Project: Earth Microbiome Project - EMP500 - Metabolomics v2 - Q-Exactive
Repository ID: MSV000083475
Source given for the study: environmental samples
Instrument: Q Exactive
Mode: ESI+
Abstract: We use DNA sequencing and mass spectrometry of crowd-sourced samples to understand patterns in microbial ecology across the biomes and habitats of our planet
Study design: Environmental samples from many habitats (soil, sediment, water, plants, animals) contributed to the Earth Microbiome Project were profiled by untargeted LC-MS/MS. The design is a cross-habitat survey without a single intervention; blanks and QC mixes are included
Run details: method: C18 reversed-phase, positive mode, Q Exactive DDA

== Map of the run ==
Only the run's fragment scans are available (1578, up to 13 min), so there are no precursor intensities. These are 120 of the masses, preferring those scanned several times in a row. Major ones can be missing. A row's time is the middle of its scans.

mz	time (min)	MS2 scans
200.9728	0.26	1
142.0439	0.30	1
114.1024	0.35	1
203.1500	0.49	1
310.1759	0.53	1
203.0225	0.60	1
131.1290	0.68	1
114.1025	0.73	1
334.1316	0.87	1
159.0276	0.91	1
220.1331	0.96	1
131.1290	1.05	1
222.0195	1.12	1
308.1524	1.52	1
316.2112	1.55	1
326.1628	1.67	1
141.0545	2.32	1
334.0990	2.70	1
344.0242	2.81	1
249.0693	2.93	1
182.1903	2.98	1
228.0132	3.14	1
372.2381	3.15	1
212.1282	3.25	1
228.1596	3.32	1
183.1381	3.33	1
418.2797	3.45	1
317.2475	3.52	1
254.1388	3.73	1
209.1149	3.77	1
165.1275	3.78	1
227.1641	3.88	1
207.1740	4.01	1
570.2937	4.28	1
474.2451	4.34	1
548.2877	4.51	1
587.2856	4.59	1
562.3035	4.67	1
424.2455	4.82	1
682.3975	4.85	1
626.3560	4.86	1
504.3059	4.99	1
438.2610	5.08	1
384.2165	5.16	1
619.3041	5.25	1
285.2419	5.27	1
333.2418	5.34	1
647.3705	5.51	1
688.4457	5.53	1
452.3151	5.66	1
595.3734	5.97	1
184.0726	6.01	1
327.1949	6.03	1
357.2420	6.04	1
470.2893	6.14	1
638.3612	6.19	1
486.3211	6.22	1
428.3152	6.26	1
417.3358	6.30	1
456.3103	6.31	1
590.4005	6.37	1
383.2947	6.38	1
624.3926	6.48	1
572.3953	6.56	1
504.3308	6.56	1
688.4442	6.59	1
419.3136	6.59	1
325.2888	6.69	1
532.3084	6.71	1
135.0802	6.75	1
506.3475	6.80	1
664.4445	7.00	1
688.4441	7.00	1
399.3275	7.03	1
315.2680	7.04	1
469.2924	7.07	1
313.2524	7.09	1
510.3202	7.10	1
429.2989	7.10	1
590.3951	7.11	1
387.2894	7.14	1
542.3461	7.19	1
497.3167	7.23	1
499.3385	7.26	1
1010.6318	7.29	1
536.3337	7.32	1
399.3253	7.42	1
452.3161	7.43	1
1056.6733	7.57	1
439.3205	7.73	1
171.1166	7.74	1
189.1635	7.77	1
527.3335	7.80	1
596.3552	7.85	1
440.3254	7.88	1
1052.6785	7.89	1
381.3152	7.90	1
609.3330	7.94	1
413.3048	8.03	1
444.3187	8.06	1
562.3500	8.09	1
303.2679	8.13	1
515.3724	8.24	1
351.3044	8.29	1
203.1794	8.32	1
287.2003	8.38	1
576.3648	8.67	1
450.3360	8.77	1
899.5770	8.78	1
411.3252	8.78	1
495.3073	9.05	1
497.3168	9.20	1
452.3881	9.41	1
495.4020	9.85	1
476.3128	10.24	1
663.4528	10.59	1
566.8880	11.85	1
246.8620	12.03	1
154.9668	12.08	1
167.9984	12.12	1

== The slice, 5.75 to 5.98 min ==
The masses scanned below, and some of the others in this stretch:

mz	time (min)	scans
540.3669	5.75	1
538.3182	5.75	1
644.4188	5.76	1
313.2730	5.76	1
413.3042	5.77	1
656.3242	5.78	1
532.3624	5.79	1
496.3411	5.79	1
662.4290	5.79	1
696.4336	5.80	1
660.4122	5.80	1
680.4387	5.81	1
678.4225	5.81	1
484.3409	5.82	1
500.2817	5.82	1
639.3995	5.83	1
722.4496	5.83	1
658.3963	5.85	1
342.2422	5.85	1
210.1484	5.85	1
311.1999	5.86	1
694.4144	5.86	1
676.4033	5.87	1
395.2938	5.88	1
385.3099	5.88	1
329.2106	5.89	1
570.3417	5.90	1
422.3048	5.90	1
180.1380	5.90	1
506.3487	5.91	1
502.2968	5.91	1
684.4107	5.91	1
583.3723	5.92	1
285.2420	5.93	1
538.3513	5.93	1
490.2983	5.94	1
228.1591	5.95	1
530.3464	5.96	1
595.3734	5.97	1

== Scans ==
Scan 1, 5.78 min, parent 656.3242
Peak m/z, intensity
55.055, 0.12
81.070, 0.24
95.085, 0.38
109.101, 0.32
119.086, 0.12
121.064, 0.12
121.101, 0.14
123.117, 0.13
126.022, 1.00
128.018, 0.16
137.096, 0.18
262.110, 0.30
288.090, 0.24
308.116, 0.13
Candidate ion formulas, none certain: C36H50NO8S+ 0.16. Low-mass fragments fit 137.096 C9H13O+, 121.064 C8H9O+, 119.086 C9H11+, 109.101 C8H13+, 95.085 C7H11+, 81.070 C6H9+, 55.055 C4H7+.

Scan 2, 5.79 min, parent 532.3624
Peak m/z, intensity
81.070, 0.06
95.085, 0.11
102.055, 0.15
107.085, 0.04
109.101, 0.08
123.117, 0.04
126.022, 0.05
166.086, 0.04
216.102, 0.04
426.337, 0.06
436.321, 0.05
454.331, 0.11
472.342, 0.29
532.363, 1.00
Composition C31H50NO6+; not identified further.
Peaks:
  m/z 81.070 C6H9+
  m/z 95.085 C7H11+
  m/z 102.055 C4H8NO2+
  m/z 107.085 C8H11+
  m/z 109.101 C8H13+
  m/z 166.086 C9H12NO2+
  m/z 216.102 C13H14NO2+
  m/z 426.337 C28H44NO2+
  m/z 436.321 C29H42NO2+
  m/z 454.331 C29H44NO3+ (C2H6O3 lost)
  m/z 472.342 C29H46NO4+ (C2H4O2 lost)
  m/z 532.363 precursor

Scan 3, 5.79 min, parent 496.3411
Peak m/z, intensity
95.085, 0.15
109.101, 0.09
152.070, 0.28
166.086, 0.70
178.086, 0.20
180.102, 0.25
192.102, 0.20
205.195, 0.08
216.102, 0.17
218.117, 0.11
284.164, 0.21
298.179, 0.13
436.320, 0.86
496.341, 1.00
Composition C31H46NO4+; not identified further.
Peaks:
  m/z 95.085 C7H11+
  m/z 109.101 C8H13+
  m/z 152.070 C8H10NO2+
  m/z 166.086 C9H12NO2+
  m/z 178.086 C10H12NO2+
  m/z 180.102 C10H14NO2+
  m/z 192.102 C11H14NO2+
  m/z 205.195 C15H25+
  m/z 216.102 C13H14NO2+
  m/z 218.117 C13H16NO2+
  m/z 284.164 C18H22NO2+
  m/z 298.179 C19H24NO2+
  m/z 436.320 C29H42NO2+ (C2H4O2 lost)
  m/z 496.341 precursor

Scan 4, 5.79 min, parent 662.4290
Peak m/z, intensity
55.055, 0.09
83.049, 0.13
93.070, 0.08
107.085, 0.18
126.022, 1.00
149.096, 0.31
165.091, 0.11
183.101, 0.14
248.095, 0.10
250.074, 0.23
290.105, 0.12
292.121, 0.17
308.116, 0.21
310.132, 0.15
Ion formula probably C34H64NO9S+.
Peaks:
  m/z 55.055 C4H7+
  m/z 83.049 C5H7O+
  m/z 93.070 C7H9+
  m/z 107.085 C8H11+
  m/z 126.022 C2H8NO3S+
  m/z 149.096 C10H13O+
  m/z 165.091 C10H13O2+
  m/z 183.101 C10H15O3+
  m/z 248.095 C10H18NO4S+
  m/z 250.074 C9H16NO5S+
  m/z 290.105 C12H20NO5S+
  m/z 292.121 C12H22NO5S+
  m/z 308.116 C12H22NO6S+
  m/z 310.132 C12H24NO6S+

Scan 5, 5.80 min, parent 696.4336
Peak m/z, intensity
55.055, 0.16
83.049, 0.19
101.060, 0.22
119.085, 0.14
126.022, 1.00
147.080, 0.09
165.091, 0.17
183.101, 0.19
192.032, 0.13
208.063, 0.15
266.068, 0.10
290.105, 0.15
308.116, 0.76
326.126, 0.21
Low-mass fragments fit 119.085 C9H11+, 101.060 C5H9O2+, 83.049 C5H7O+, 55.055 C4H7+.

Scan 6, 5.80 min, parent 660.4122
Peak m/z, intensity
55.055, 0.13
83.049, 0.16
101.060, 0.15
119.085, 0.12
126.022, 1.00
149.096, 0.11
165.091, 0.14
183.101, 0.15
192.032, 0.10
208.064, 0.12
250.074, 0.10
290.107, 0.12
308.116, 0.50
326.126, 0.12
Low-mass fragments fit 149.096 C10H13O+, 119.085 C9H11+, 101.060 C5H9O2+, 83.049 C5H7O+, 55.055 C4H7+.

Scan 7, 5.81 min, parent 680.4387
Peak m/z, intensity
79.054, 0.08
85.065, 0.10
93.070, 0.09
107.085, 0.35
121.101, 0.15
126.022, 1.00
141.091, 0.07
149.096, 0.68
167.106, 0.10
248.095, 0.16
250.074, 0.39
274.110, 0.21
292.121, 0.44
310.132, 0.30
Ion formula probably C34H66NO10S+. Another ion of the same compound would help confirm this.
Peaks:
  m/z 79.054 C6H7+
  m/z 85.065 C5H9O+
  m/z 93.070 C7H9+
  m/z 107.085 C8H11+
  m/z 126.022 C2H8NO3S+
  m/z 141.091 C8H13O2+
  m/z 149.096 C10H13O+
  m/z 167.106 C10H15O2+
  m/z 248.095 C10H18NO4S+
  m/z 250.074 C9H16NO5S+
  m/z 274.110 C12H20NO4S+
  m/z 292.121 C12H22NO5S+
  m/z 310.132 C12H24NO6S+

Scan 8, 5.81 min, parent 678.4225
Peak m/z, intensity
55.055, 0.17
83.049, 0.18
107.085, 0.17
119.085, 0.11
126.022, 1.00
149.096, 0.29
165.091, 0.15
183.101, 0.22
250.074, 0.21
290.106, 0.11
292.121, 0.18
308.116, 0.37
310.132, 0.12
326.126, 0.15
Ion formula probably C34H64NO10S+.
Peaks:
  m/z 55.055 C4H7+
  m/z 83.049 C5H7O+
  m/z 107.085 C8H11+
  m/z 119.085 C9H11+
  m/z 126.022 C2H8NO3S+
  m/z 149.096 C10H13O+
  m/z 165.091 C10H13O2+
  m/z 183.101 C10H15O3+
  m/z 250.074 C9H16NO5S+
  m/z 290.106 C12H20NO5S+
  m/z 292.121 C12H22NO5S+
  m/z 308.116 C12H22NO6S+
  m/z 310.132 C12H24NO6S+
  m/z 326.126 C12H24NO7S+

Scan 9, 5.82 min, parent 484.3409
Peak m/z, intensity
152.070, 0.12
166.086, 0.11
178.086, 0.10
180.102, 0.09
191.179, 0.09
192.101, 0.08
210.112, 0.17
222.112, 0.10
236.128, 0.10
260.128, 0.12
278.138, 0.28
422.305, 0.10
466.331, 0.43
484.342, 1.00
Composition C30H46NO4+; not identified further.
Peaks:
  m/z 152.070 C8H10NO2+
  m/z 166.086 C9H12NO2+
  m/z 178.086 C10H12NO2+
  m/z 180.102 C10H14NO2+
  m/z 191.179 C14H23+
  m/z 192.101 C11H14NO2+
  m/z 210.112 C11H16NO3+
  m/z 222.112 C12H16NO3+
  m/z 236.128 C13H18NO3+
  m/z 260.128 C15H18NO3+
  m/z 278.138 C15H20NO4+
  m/z 422.305 C28H40NO2+ (C2H6O2 lost)
  m/z 466.331 C30H44NO3+ (H2O lost)
  m/z 484.342 precursor

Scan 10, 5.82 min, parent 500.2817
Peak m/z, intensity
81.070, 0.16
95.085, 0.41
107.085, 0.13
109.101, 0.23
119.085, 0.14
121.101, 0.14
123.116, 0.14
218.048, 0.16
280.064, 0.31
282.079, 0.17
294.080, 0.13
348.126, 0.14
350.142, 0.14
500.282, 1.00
Candidate ion formulas, none certain: C29H42NO4S+ 0.14. Low-mass fragments fit 119.085 C9H11+, 109.101 C8H13+, 107.085 C8H11+, 95.085 C7H11+, 81.070 C6H9+.

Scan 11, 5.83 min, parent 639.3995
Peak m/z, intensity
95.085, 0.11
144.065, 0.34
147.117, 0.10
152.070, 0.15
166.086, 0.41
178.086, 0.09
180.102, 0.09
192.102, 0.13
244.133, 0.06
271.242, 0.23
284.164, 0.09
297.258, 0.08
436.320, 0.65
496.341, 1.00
Candidate ion formulas, none certain: C37H55N2O7+ 0.39. Losses from the precursor: C8H13NO5 to 436.320. Low-mass fragments fit 152.070 C8H10NO2+, 147.117 C11H15+, 144.065 C6H10NO3+, 95.085 C7H11+.

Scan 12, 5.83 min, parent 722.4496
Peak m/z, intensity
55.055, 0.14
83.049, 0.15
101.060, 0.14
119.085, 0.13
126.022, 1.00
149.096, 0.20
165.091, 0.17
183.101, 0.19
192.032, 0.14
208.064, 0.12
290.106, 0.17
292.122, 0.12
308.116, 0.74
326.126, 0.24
Tentatively Carteriosulfonic acid A, CCCCCC=CC(O)CCCCCC=CC(O)CCCCCCCC(=O)OC(C)CC(O)C(O)CC(O)CCC(=O)NCCS(=O)(=O)O or a related isomer (C36H67NO11S, [M+H]+).
Peaks:
  m/z 55.055 C4H7+
  m/z 83.049 C5H7O+
  m/z 101.060 C5H9O2+
  m/z 119.085 C9H11+
  m/z 126.022 C2H8NO3S+
  m/z 149.096 C10H13O+
  m/z 165.091 C10H13O2+
  m/z 183.101 C10H15O3+
  m/z 192.032 C6H10NO4S+
  m/z 208.064 C7H14NO4S+
  m/z 290.106 C12H20NO5S+
  m/z 292.122 C12H22NO5S+
  m/z 308.116 C12H22NO6S+
  m/z 326.126 C12H24NO7S+
Candidates for C36H67NO11S [M+H]+, with the chance of each:
  Carteriosulfonic acid A, CCCCCC=CC(O)CCCCCC=CC(O)CCCCCCCC(=O)OC(C)CC(O)C(O)CC(O)CCC(=O)NCCS(=O)(=O)O: 0.22
  other: 0.78

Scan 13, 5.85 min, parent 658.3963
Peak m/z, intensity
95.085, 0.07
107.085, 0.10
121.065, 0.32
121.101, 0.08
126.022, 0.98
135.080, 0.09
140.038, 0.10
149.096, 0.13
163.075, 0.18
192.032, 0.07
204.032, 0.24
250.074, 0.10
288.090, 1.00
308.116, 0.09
Low-mass fragments fit 149.096 C10H13O+, 135.080 C9H11O+, 121.065 C8H9O+, 107.085 C8H11+, 95.085 C7H11+.

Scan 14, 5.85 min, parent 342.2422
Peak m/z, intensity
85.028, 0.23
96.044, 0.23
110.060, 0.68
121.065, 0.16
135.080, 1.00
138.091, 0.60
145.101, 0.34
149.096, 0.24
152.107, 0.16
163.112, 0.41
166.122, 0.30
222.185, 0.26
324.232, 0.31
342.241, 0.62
Composition C22H32NO2+; not identified further.
Peaks:
  m/z 85.028 C4H5O2+
  m/z 96.044 C5H6NO+
  m/z 110.060 C6H8NO+
  m/z 121.065 C8H9O+
  m/z 135.080 C9H11O+
  m/z 138.091 C8H12NO+
  m/z 145.101 C11H13+
  m/z 149.096 C10H13O+
  m/z 152.107 C9H14NO+
  m/z 163.112 C11H15O+
  m/z 166.122 C10H16NO+
  m/z 222.185 C14H24NO+
  m/z 324.232 C22H30NO+ (H2O lost)
  m/z 342.241 precursor

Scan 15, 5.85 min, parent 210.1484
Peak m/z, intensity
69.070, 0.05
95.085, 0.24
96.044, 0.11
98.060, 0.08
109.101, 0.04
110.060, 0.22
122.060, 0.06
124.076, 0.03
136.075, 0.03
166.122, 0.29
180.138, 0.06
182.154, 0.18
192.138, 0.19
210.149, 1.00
Composition C12H20NO2+; not identified further.
Peaks:
  m/z 69.070 C5H9+
  m/z 95.085 C7H11+
  m/z 96.044 C5H6NO+
  m/z 98.060 C5H8NO+
  m/z 109.101 C8H13+
  m/z 110.060 C6H8NO+
  m/z 122.060 C7H8NO+ (C5H12O lost)
  m/z 124.076 C7H10NO+ (C5H10O lost)
  m/z 136.075 C8H10NO+ (C4H10O lost)
  m/z 166.122 C10H16NO+ (C2H4O lost)
  m/z 180.138 C11H18NO+ (CH2O lost)
  m/z 182.154 C11H20NO+ (CO lost)
  m/z 192.138 C12H18NO+ (H2O lost)
  m/z 210.149 precursor

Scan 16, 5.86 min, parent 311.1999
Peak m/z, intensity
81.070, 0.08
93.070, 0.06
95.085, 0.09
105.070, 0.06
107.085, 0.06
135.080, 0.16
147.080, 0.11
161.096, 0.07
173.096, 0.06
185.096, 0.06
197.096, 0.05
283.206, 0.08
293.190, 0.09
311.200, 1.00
Composition C21H27O2+; not identified further.
Peaks:
  m/z 81.070 C6H9+
  m/z 93.070 C7H9+
  m/z 95.085 C7H11+
  m/z 105.070 C8H9+
  m/z 107.085 C8H11+
  m/z 135.080 C9H11O+
  m/z 147.080 C10H11O+
  m/z 161.096 C11H13O+
  m/z 173.096 C12H13O+
  m/z 185.096 C13H13O+
  m/z 197.096 C14H13O+
  m/z 283.206 C20H27O+ (CO lost)
  m/z 293.190 C21H25O+ (H2O lost)
  m/z 311.200 precursor

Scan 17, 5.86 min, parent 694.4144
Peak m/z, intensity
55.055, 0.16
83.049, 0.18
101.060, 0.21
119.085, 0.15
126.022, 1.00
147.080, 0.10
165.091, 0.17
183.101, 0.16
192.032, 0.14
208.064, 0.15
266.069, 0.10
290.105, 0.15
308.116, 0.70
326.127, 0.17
Low-mass fragments fit 119.085 C9H11+, 101.060 C5H9O2+, 83.049 C5H7O+, 55.055 C4H7+.

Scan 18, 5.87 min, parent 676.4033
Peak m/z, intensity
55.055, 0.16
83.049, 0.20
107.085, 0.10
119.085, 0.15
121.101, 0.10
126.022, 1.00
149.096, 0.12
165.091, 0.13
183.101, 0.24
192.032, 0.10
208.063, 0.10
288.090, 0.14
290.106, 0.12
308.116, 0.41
Low-mass fragments fit 149.096 C10H13O+, 119.085 C9H11+, 107.085 C8H11+, 83.049 C5H7O+, 55.055 C4H7+.

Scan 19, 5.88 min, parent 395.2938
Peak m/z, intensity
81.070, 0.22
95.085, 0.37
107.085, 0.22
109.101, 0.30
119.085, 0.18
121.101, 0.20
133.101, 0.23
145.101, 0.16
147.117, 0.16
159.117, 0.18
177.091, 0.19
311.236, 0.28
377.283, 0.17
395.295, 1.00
Composition C27H39O2+; not identified further.
Peaks:
  m/z 81.070 C6H9+
  m/z 95.085 C7H11+
  m/z 107.085 C8H11+
  m/z 109.101 C8H13+
  m/z 119.085 C9H11+
  m/z 145.101 C11H13+
  m/z 147.117 C11H15+
  m/z 159.117 C12H15+
  m/z 177.091 C11H13O2+
  m/z 311.236 C22H31O+ (C5H8O lost)
  m/z 377.283 C27H37O+ (H2O lost)
  m/z 395.295 precursor

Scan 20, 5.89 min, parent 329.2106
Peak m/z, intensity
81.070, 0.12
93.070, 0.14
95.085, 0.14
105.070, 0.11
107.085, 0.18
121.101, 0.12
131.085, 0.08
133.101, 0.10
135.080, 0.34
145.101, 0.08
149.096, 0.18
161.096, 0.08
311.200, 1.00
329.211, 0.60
Composition C21H29O3+; not identified further.
Peaks:
  m/z 81.070 C6H9+
  m/z 93.070 C7H9+
  m/z 95.085 C7H11+
  m/z 105.070 C8H9+
  m/z 107.085 C8H11+
  m/z 131.085 C10H11+
  m/z 135.080 C9H11O+
  m/z 145.101 C11H13+
  m/z 149.096 C10H13O+
  m/z 161.096 C11H13O+
  m/z 311.200 C21H27O2+ (H2O lost)
  m/z 329.211 precursor

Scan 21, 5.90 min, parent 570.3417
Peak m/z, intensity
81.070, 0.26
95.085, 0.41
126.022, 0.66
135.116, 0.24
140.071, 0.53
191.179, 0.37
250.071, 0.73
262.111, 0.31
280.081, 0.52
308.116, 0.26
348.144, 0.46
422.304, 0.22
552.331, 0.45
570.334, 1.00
Losses from the precursor: H2O to 552.331. Low-mass fragments fit 140.071 C7H10NO2+, 95.085 C7H11+, 81.070 C6H9+.

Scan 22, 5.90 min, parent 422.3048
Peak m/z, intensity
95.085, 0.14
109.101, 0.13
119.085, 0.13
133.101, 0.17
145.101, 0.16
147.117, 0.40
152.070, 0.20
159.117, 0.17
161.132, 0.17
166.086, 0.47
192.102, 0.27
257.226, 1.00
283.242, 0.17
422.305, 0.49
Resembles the [M+H]+ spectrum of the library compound (CC(C=CC1=C(C)CCCC1(C)C)=CC=CC(C)=CCNC(Cc1ccccc1)C(=O)O, m/z 434.3054); the precursor differs by -C. (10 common, 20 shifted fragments) That gives C28H39NO2 ([M+H]+). Treat the relationship as a lead only.
Peaks:
  m/z 95.085 C7H11+
  m/z 109.101 C8H13+
  m/z 119.085 C9H11+
  m/z 145.101 C11H13+
  m/z 147.117 C11H15+
  m/z 159.117 C12H15+
  m/z 161.132 C12H17+
  m/z 166.086 C9H12NO2+
  m/z 257.226 C19H29+
  m/z 422.305 precursor

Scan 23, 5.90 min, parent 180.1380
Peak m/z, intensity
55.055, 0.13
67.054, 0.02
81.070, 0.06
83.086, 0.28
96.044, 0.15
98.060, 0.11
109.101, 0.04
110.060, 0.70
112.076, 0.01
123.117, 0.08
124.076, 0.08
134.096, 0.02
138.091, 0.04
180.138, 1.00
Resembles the [M+H]+ spectrum of *NCCCCC with * = one 10:3 acyl chain (m/z 236.2009); the precursor differs by -C4H8. (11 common, 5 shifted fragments) That gives C11H17NO ([M+H]+). Suggests C4H8 fewer (shorter chain).
Peaks:
  m/z 55.055 C4H7+
  m/z 67.054 C5H7+
  m/z 81.070 C6H9+ (C5H9NO lost)
  m/z 83.086 C6H11+ (C5H7NO lost)
  m/z 96.044 C5H6NO+ (C6H12 lost)
  m/z 98.060 C5H8NO+ (C6H10 lost)
  m/z 109.101 C8H13+ (C3H5NO lost)
  m/z 110.060 C6H8NO+ (C5H10 lost)
  m/z 112.076 C6H10NO+ (C5H8 lost)
  m/z 124.076 C7H10NO+ (C4H8 lost)
  m/z 138.091 C8H12NO+ (C3H6 lost)
  m/z 180.138 precursor

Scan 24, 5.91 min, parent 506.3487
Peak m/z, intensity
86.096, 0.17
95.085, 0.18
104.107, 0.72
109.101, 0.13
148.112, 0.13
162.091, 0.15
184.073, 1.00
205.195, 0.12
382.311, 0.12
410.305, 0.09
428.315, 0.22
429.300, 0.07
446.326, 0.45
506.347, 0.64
Candidate ion formulas, none certain: C29H48NO6+ 0.39. Low-mass fragments fit 148.112 C10H14N+, 109.101 C8H13+, 104.107 C5H14NO+, 95.085 C7H11+, 86.096 C5H12N+. Possible markers: 104.107 (choline).

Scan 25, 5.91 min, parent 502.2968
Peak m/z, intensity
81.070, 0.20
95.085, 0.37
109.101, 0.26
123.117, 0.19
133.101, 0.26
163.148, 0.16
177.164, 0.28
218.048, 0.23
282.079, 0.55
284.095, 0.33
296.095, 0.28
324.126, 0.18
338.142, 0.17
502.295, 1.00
Candidate ion formulas, none certain: C29H44NO4S+ 0.21. Low-mass fragments fit 163.148 C12H19+, 109.101 C8H13+, 95.085 C7H11+, 81.070 C6H9+.

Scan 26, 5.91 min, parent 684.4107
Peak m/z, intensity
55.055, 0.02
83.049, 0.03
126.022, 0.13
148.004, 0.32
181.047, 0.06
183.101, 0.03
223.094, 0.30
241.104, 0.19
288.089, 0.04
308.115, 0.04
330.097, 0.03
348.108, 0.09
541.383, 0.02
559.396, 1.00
Ion formula probably C34H63NNaO9S+. Another ion of the same compound would help confirm this.
Peaks:
  m/z 126.022 C2H8NO3S+
  m/z 181.047 C7H10NaO4+
  m/z 223.094 C10H16NaO4+
  m/z 308.115 C12H22NO6S+
  m/z 559.396 C32H56NaO6+

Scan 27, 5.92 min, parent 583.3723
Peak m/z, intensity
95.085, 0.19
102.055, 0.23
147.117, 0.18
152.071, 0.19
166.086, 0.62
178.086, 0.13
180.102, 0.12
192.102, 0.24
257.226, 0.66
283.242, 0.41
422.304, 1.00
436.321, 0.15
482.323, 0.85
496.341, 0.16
Low-mass fragments fit 152.071 C8H10NO2+, 147.117 C11H15+, 102.055 C4H8NO2+, 95.085 C7H11+.

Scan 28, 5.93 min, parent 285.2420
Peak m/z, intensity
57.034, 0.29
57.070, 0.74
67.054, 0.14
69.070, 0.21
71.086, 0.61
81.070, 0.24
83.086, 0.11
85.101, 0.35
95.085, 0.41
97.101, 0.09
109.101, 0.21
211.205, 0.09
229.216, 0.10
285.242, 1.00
C17H34O4, seen as [M+H-H2O]+: MG 14:0. The spectrum gives chain length, not branching or attachment site.
Peaks:
  m/z 57.034 C3H5O+
  m/z 57.070 C4H9+
  m/z 67.054 C5H7+
  m/z 69.070 C5H9+
  m/z 71.086 C5H11+
  m/z 81.070 C6H9+
  m/z 83.086 C6H11+
  m/z 85.101 C6H13+
  m/z 95.085 C7H11+
  m/z 97.101 C7H13+
  m/z 109.101 C8H13+
  m/z 211.205 C14H27O+ (C3H6O2 lost)
  m/z 229.216 C14H29O2+ (C3H4O lost)
  m/z 285.242 precursor

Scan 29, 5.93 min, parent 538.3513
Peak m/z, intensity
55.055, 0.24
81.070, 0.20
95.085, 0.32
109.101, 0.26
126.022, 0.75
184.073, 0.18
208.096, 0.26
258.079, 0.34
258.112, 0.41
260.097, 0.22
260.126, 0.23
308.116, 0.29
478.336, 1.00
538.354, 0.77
Low-mass fragments fit 109.101 C8H13+, 95.085 C7H11+, 81.070 C6H9+, 55.055 C4H7+.

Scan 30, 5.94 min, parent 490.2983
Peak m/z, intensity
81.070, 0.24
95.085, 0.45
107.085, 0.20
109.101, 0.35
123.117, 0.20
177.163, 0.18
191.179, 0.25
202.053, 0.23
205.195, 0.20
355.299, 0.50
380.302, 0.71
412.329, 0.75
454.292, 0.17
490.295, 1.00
Low-mass fragments fit 109.101 C8H13+, 107.085 C8H11+, 95.085 C7H11+, 81.070 C6H9+.

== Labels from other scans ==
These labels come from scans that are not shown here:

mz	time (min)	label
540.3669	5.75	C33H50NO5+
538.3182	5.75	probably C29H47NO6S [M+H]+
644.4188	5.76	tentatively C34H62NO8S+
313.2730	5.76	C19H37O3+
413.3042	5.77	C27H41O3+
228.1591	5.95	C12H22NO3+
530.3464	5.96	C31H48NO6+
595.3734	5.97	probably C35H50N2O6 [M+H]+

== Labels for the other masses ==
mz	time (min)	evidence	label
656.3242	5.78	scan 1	no label
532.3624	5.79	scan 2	C31H50NO6+
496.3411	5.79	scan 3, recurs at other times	C31H46NO4+ (perhaps background, or a peak's tail)
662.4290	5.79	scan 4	tentatively C34H64NO9S+
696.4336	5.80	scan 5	no label
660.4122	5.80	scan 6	no label
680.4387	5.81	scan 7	tentatively C34H66NO10S+
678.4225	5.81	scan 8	tentatively C34H64NO10S+
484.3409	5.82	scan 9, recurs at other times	C30H46NO4+ (perhaps background, or a peak's tail)
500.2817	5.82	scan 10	no label
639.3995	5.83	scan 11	no label
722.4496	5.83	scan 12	tentatively Carteriosulfonic acid A or an isomer, C36H67NO11S [M+H]+
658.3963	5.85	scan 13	no label
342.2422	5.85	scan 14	C22H32NO2+
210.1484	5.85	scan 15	C12H20NO2+
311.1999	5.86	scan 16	C21H27O2+
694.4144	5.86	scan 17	no label
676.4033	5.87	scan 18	no label
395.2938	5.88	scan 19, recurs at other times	C27H39O2+ (perhaps background, or a peak's tail)
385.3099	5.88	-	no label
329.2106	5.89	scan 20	C21H29O3+
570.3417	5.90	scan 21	no label
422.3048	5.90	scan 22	probably C28H39NO2 [M+H]+
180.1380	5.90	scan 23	probably C11H17NO [M+H]+
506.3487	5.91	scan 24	no label
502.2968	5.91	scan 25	no label
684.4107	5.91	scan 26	tentatively C34H63NNaO9S+
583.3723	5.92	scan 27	no label
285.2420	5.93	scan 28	putatively MG 14:0, C17H34O4 [M+H-H2O]+
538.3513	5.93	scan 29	no label
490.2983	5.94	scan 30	no label